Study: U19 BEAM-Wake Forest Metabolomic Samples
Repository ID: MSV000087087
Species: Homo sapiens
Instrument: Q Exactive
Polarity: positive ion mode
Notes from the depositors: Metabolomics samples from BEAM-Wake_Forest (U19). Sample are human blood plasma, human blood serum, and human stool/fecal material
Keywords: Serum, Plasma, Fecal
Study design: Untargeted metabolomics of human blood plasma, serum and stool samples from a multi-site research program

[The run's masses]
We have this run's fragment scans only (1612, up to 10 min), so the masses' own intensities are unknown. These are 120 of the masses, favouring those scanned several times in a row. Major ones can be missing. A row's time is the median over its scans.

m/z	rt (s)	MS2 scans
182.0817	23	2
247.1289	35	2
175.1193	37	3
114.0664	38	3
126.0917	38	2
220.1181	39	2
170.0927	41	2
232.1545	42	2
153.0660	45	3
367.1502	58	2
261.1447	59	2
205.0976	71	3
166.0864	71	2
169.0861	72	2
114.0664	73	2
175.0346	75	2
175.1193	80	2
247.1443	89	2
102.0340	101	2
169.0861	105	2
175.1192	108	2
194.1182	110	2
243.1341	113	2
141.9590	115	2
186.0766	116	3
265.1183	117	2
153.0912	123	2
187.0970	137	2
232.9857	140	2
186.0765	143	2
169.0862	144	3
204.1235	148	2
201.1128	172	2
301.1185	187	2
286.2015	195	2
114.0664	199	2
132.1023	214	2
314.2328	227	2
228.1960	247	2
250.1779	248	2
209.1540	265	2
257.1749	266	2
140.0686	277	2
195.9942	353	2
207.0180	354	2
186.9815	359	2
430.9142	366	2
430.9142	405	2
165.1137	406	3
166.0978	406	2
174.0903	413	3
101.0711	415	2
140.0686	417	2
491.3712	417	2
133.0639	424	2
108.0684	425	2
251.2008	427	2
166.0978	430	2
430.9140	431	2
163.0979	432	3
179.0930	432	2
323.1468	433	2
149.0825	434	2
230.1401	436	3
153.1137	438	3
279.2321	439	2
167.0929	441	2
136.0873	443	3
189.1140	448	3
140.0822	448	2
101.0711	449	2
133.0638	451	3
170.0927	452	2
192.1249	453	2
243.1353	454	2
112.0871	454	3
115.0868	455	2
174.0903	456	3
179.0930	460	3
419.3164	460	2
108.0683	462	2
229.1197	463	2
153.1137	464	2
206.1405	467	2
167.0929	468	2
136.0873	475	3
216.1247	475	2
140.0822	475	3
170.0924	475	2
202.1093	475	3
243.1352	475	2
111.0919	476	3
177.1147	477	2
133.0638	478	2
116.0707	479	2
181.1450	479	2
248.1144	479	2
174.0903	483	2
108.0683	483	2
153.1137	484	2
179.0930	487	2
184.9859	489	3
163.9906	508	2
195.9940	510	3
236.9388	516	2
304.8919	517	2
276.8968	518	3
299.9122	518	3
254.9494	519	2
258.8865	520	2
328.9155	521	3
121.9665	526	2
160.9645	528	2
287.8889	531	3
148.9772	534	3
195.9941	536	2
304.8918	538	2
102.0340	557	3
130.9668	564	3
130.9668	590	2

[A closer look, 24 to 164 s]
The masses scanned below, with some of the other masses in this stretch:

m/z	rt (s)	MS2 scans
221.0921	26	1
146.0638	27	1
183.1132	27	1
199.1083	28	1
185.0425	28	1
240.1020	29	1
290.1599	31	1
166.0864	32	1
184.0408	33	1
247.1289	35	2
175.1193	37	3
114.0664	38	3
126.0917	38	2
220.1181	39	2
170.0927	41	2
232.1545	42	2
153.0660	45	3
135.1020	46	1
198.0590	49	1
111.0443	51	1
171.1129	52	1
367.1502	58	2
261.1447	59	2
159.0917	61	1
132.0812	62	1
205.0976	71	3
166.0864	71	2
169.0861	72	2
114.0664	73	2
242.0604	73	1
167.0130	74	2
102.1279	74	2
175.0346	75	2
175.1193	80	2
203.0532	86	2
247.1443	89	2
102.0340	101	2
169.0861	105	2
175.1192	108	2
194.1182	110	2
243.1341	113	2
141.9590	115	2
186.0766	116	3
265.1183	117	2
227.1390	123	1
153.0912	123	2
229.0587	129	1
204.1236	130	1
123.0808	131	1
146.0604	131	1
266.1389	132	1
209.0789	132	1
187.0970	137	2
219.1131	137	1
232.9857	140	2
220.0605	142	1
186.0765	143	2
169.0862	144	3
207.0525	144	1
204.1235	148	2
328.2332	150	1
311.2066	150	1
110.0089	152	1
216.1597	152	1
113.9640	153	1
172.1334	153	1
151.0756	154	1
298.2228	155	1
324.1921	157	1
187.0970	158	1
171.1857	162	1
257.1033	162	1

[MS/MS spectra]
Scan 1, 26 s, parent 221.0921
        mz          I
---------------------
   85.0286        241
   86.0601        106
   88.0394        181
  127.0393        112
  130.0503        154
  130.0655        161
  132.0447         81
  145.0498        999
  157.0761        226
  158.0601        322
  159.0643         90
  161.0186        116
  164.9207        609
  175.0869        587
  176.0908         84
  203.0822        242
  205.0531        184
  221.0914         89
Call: Losses from the precursor: H2O to 203.0822, CH2O2 to 175.0869, CH2O2 + H2O to 157.0761. Low-mass fragments fit 157.0761 C10H9N2+, 130.0655 C9H8N+, 127.0393 C6H7O3+, 88.0394 C3H6NO2+, 86.0601 C4H8NO+, 85.0286 C4H5O2+. Possible markers: 130.0655 (indole methylene).

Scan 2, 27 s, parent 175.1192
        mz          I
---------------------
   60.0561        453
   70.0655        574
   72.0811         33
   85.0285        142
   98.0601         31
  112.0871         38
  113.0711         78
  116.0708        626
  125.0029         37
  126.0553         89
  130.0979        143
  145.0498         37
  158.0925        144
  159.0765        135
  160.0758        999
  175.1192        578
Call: Likely Arginine, NC(N)=NCCCC(N)C(=O)O (C6H14N4O2, [M+H]+). Likely class: Carboxylic acids and derivatives.
Fragment ions: 175.1192 = precursor; 158.0925 = C6H12N3O2+; 130.0979 = C5H12N3O+; 116.0708 = C5H10NO2+; 113.0711 = C5H9N2O+; 85.0285 = C4H5O2+; 70.0655 = C4H8N+
Ranked candidates for C6H14N4O2 [M+H]+: Arginine, NC(N)=NCCCC(N)C(=O)O (0.75); something else (0.25)

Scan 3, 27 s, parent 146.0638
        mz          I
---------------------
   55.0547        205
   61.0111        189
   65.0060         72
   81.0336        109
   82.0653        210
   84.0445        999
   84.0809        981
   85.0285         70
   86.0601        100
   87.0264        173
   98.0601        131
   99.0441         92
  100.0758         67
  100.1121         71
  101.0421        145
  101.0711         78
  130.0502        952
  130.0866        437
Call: Ion formula probably C6H12NOS+.
Fragment ions: 101.0421 = C5H9S+; 100.0758 = C5H10NO+; 98.0601 = C5H8NO+; 87.0264 = C4H7S+; 86.0601 = C4H8NO+; 84.0809 = C5H10N+; 84.0445 = C4H6NO+; 82.0653 = C5H8N+; 81.0336 = C5H5O+; 65.0060 = CH5OS+; 61.0111 = C2H5S+; 55.0547 = C4H7+
Ranked candidates for C6H11NOS [M+H]+: 5-methylsulfinylpentyl nitrile, C[S+]([O-])CCCCC#N (0.13); something else (0.87)

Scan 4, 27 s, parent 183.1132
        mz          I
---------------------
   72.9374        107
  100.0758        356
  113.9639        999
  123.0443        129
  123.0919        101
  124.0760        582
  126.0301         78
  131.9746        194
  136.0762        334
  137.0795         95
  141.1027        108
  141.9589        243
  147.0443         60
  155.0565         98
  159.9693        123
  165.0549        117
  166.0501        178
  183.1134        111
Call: Ion formula C9H15N2O2+; adduct and structure open. This scan alone may not settle the call.

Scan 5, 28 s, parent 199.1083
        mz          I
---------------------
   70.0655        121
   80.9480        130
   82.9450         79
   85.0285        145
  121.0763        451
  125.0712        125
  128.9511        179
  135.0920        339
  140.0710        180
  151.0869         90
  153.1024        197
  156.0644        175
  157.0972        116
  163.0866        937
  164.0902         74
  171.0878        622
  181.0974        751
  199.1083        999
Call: Ion C9H15N2O3+, likely [M+H]+ of C9H14N2O3; structure open.
Fragment ions: 199.1083 = precursor; 181.0974 = C9H13N2O2+; 163.0866 = C9H11N2O+; 157.0972 = C7H13N2O2+; 153.1024 = C8H13N2O+; 151.0869 = C8H11N2O+; 140.0710 = C7H10NO2+; 135.0920 = C8H11N2+; 125.0712 = C6H9N2O+; 121.0763 = C7H9N2+; 85.0285 = C4H5O2+; 70.0655 = C4H8N+
Ranked candidates for C9H14N2O3 [M+H]+: 2-Methyl-3-(2',3',4'-trihydroxybutyl)pyrazine, Cc1nccnc1CC(O)C(O)CO (0.25); 4-(6-methylpyrazin-2-yl)butane-1,2,3-triol, Cc1cncc(CC(O)C(O)CO)n1 (0.17); something else (0.58)

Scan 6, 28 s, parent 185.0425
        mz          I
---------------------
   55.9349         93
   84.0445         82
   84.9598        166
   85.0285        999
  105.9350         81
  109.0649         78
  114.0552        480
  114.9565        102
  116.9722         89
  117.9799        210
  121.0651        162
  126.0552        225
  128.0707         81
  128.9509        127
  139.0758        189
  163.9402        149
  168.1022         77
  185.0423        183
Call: Ion formula probably C6H10NaO5+. This spectrum alone may not be enough to confirm it. Some main peaks are unassigned, so the spectrum may be mixed.

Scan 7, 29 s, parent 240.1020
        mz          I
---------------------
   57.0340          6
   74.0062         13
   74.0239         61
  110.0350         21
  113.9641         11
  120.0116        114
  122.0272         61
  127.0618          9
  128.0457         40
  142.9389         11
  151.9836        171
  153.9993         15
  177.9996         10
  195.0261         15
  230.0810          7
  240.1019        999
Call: Low-mass fragments fit 74.0239 C2H4NO2+.

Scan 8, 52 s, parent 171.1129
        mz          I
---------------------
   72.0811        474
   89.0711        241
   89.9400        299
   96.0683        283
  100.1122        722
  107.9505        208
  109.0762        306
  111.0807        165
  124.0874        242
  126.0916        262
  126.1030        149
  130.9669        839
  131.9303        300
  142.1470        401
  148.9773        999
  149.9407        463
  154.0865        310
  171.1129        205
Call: Ion C8H15N2O2+, likely [M+H]+ of C8H14N2O2; structure open.

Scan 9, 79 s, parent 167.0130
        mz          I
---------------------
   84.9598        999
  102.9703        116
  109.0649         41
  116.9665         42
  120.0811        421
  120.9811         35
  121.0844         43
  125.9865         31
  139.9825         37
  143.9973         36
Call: Reads as calcium adduct ion (CaC5H7N2O2+).

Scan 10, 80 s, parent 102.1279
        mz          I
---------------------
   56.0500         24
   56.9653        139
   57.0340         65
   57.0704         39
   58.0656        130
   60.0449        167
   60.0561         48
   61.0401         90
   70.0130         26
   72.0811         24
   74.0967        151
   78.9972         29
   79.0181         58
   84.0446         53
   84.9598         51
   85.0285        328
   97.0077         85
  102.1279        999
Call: Ion C6H16N+, likely [M+H]+ of C6H15N; structure open.

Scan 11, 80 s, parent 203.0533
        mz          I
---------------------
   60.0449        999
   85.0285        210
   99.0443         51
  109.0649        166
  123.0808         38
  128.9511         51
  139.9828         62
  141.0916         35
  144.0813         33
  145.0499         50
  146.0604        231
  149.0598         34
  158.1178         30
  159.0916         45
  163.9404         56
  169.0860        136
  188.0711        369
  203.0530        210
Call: Ion formula probably C6H12NaO6+. This ion alone may not settle the call. Some main peaks are unassigned, so the spectrum may be mixed.

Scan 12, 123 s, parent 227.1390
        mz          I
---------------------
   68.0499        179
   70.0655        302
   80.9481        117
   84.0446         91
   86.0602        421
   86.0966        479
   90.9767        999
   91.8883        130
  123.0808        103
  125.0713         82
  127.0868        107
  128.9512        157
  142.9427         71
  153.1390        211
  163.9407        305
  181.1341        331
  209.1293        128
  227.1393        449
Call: Ion formula probably C11H19N2O3+. Likely class: Carboxylic acids and derivatives.
Fragment ions: 227.1393 = precursor; 209.1293 = C11H17N2O2+; 181.1341 = C10H17N2O+; 153.1390 = C9H17N2+; 127.0868 = C6H11N2O+; 125.0713 = C6H9N2O+; 123.0808 = C8H11O+; 86.0966 = C5H12N+; 86.0602 = C4H8NO+; 84.0446 = C4H6NO+; 70.0655 = C4H8N+; 68.0499 = C4H6N+
Ranked candidates for C11H18N2O3 [M+H]+: Staphyloamide A, CCC(C)C1NC(=O)C2(O)CCCN2C1=O (0.08); cyclo(2-Hydroxy-Pro-Leu), CC(C)CC1NC(=O)C2(O)CCCN2C1=O (0.07); CC(C)CC1N=C(O)C2CCC(O)N2C1=O (0.04); something else (0.81)

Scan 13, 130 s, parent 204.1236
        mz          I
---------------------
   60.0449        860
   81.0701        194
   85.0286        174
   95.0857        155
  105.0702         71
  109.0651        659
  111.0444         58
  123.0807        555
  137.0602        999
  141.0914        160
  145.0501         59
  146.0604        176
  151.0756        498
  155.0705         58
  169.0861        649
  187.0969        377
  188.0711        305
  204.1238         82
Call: Ion formula C9H18NO4+; adduct and structure open.
Fragment ions: 204.1238 = precursor; 187.0969 = C9H15O4+; 169.0861 = C9H13O3+; 155.0705 = C8H11O3+; 151.0756 = C9H11O2+; 145.0501 = C6H9O4+; 141.0914 = C8H13O2+; 137.0602 = C8H9O2+; 123.0807 = C8H11O+; 111.0444 = C6H7O2+; 109.0651 = C7H9O+; 105.0702 = C8H9+; 95.0857 = C7H11+; 85.0286 = C4H5O2+; 81.0701 = C6H9+

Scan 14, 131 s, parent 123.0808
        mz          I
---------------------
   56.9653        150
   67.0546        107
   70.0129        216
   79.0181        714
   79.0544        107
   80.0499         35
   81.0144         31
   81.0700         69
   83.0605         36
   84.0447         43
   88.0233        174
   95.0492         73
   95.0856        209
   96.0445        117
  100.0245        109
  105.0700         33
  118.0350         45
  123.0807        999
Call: Ion C8H11O+, likely [M+H]+ of C8H10O; structure open.
Fragment ions: 123.0807 = precursor; 105.0700 = C8H9+; 95.0856 = C7H11+; 95.0492 = C6H7O+; 81.0700 = C6H9+; 79.0544 = C6H7+; 79.0181 = C5H3O+; 67.0546 = C5H7+

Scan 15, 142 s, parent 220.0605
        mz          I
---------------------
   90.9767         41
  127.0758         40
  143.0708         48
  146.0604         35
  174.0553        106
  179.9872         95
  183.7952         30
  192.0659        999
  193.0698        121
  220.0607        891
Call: Ion formula probably C11H10NO4+. This spectrum alone may not be enough to confirm it.
Fragment ions: 220.0607 = precursor; 192.0659 = C10H10NO3+; 174.0553 = C10H8NO2+
Ranked candidates for C11H9NO4 [M+H]+: 4-hydroxy-8-methoxyquinoline-2-carboxylic acid, COc1cccc2c(O)cc(C(=O)O)nc12 (0.40); something else (0.60)

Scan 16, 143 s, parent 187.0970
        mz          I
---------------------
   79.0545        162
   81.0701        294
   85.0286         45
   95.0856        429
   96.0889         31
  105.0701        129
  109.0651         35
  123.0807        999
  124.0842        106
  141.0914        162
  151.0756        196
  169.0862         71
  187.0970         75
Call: Ion formula C9H15O4+; adduct and structure open.
Fragment ions: 187.0970 = precursor; 169.0862 = C9H13O3+; 151.0756 = C9H11O2+; 141.0914 = C8H13O2+; 123.0807 = C8H11O+; 105.0701 = C8H9+; 95.0856 = C7H11+; 85.0286 = C4H5O2+; 81.0701 = C6H9+; 79.0545 = C6H7+

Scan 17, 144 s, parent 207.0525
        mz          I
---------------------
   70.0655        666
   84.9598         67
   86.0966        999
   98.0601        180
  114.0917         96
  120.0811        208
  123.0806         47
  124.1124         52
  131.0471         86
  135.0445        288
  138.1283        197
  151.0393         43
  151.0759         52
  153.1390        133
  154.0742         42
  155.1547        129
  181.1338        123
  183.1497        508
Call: Low-mass fragments fit 114.0917 C6H12NO+, 98.0601 C5H8NO+, 86.0966 C5H12N+, 70.0655 C4H8N+. Possible markers: 86.0966 (leucine or isoleucine immonium), 70.0655 (proline immonium).

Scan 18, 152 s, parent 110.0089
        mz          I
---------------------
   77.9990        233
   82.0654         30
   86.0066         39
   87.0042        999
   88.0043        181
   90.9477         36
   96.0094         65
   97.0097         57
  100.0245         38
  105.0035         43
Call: Reads as magnesium adduct ion (MgC3H4NO2+).

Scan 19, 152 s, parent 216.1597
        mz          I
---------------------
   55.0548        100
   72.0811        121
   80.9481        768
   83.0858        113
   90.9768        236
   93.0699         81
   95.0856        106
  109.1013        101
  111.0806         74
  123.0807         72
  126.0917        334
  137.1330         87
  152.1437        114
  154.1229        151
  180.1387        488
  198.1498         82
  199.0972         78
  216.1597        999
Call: Ion formula C11H22NO3+; adduct and structure open. This scan alone may not settle the call.
Fragment ions: 216.1597 = precursor; 198.1498 = C11H20NO2+; 180.1387 = C11H18NO+; 154.1229 = C9H16NO+; 152.1437 = C10H18N+; 137.1330 = C10H17+; 126.0917 = C7H12NO+; 123.0807 = C8H11O+; 111.0806 = C7H11O+; 109.1013 = C8H13+; 95.0856 = C7H11+; 93.0699 = C7H9+; 83.0858 = C6H11+; 72.0811 = C4H10N+; 55.0548 = C4H7+

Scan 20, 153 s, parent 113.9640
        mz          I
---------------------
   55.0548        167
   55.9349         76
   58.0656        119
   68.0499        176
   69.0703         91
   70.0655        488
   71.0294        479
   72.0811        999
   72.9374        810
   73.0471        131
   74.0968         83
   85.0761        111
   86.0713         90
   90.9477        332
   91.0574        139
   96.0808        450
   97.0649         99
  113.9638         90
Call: Reads as iron adduct ion (FeC2H4NO+). This scan alone may not settle the call.

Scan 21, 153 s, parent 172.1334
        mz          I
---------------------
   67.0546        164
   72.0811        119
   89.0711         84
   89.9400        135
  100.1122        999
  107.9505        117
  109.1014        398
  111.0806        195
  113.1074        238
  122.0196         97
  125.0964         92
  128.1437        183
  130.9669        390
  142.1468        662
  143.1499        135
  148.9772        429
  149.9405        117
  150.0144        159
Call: Ion formula C9H18NO2+; adduct and structure open. Some main peaks are unassigned, so the spectrum may be mixed.

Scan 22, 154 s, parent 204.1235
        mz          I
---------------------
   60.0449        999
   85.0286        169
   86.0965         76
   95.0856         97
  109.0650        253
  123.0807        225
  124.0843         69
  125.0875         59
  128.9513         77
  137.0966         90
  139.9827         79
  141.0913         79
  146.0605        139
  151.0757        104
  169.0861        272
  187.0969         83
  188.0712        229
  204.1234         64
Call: Ion formula C9H18NO4+; adduct and structure open.
Fragment ions: 204.1234 = precursor; 187.0969 = C9H15O4+; 169.0861 = C9H13O3+; 151.0757 = C9H11O2+; 141.0913 = C8H13O2+; 123.0807 = C8H11O+; 109.0650 = C7H9O+; 95.0856 = C7H11+; 85.0286 = C4H5O2+

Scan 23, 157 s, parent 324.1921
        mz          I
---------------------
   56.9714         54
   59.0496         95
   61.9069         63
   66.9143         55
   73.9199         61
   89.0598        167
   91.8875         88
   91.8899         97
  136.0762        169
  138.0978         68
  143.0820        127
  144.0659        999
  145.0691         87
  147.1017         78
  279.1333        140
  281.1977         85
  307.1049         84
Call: Ion formula probably C16H26N3O4+. This ion alone may not settle the call.
Fragment ions: 147.1017 = C7H15O3+; 144.0659 = C6H10NO3+; 143.0820 = C6H11N2O2+; 136.0762 = C8H10NO+; 59.0496 = C3H7O+

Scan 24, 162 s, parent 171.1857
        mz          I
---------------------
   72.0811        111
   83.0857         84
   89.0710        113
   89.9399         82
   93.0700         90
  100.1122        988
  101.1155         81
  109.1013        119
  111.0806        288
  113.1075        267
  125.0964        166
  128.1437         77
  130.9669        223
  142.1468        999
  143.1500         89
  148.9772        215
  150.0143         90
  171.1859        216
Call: Ion C10H23N2+, likely [M+H]+ of C10H22N2; structure open.
Fragment ions: 171.1859 = precursor; 128.1437 = C8H18N+; 113.1075 = C6H13N2+; 100.1122 = C6H14N+; 93.0700 = C7H9+; 83.0857 = C6H11+; 72.0811 = C4H10N+
Ranked candidates for C10H22N2 [M+H]+: N,N,N',N'-tetraethylethene-1,2-diamine, CCN(C=CN(CC)CC)CC (0.17); something else (0.83)

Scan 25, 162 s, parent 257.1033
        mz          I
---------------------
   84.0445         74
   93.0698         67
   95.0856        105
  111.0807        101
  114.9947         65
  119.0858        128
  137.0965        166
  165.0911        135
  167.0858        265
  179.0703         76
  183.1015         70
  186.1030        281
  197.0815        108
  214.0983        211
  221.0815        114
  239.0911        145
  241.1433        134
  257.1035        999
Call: Ranked ion formulas (unconfirmed): C13H13N4O2+ 0.41. Losses from the precursor: 2 H2O to 221.0815, HNCO to 214.0983, C2H4O2 to 197.0815. Low-mass fragments fit 137.0965 C9H13O+, 119.0858 C9H11+, 111.0807 C7H11O+, 95.0856 C7H11+, 93.0698 C7H9+, 84.0445 C4H6NO+. Possible markers: 84.0445 (glutamate or glutamine fragment).

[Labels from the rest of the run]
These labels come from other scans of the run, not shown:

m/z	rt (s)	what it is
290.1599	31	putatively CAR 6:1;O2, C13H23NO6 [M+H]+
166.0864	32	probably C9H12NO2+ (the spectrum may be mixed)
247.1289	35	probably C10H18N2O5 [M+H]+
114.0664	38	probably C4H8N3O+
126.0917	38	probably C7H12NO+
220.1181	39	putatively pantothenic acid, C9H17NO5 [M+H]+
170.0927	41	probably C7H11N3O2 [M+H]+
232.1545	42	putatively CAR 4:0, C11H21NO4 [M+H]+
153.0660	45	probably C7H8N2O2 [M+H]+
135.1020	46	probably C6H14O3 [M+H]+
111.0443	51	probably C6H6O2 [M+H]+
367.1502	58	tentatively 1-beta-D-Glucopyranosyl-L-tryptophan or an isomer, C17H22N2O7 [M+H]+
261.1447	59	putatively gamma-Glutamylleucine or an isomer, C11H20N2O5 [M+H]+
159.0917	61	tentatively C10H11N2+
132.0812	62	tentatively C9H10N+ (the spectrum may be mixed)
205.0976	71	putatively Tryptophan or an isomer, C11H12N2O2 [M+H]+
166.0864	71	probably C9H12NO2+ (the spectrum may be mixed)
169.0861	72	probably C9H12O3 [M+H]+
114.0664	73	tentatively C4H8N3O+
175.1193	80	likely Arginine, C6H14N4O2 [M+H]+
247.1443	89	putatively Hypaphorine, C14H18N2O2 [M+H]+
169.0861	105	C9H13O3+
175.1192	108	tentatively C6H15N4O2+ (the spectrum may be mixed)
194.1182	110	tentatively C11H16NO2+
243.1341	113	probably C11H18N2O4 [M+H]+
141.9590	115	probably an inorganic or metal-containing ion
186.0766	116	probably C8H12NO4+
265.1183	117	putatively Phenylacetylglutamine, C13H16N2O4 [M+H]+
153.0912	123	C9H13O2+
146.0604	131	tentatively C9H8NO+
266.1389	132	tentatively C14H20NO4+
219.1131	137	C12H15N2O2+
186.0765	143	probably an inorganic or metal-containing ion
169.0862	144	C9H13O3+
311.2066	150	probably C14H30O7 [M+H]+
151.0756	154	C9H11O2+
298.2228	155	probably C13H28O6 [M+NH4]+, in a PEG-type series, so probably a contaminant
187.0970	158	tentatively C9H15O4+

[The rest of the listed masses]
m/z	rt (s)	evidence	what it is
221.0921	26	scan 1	not assigned
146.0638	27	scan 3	tentatively C6H12NOS+
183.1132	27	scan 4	probably C9H15N2O2+
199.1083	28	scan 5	probably C9H14N2O3 [M+H]+
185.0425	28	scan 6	tentatively C6H10NaO5+ (the spectrum may be mixed)
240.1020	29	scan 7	not assigned
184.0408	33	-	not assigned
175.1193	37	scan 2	likely Arginine, C6H14N4O2 [M+H]+
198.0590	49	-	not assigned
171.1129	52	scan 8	probably C8H14N2O2 [M+H]+
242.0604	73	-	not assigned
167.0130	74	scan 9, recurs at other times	probably a calcium adduct ion (perhaps background, or a peak's tail)
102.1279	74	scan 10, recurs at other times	probably C6H15N [M+H]+ (perhaps background, or a peak's tail)
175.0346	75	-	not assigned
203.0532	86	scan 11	tentatively C6H12NaO6+ (the spectrum may be mixed)
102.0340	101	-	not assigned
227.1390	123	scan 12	tentatively C11H19N2O3+
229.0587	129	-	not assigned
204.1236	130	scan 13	C9H18NO4+
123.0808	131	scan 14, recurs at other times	probably C8H10O [M+H]+ (perhaps background, or a peak's tail)
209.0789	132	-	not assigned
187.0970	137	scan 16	C9H15O4+
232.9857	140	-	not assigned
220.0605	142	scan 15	tentatively C11H10NO4+
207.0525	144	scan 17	not assigned
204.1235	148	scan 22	C9H18NO4+
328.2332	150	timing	probably [M+NH4]+ of the molecule that gives 311.2066 (C14H30O7)
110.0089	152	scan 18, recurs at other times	probably a magnesium adduct ion (perhaps background, or a peak's tail)
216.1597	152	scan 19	probably C11H22NO3+
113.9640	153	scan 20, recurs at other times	probably an iron adduct ion (perhaps background, or a peak's tail)
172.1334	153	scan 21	probably C9H18NO2+ (the spectrum may be mixed)
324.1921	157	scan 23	tentatively C16H26N3O4+
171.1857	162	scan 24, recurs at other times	probably C10H22N2 [M+H]+ (perhaps background, or a peak's tail)
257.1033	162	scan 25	not assigned

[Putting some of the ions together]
- At 150 s, 2 masses probably come from one molecule, C14H30O7: 311.2066 [M+H]+ and 328.2332 [M+NH4]+.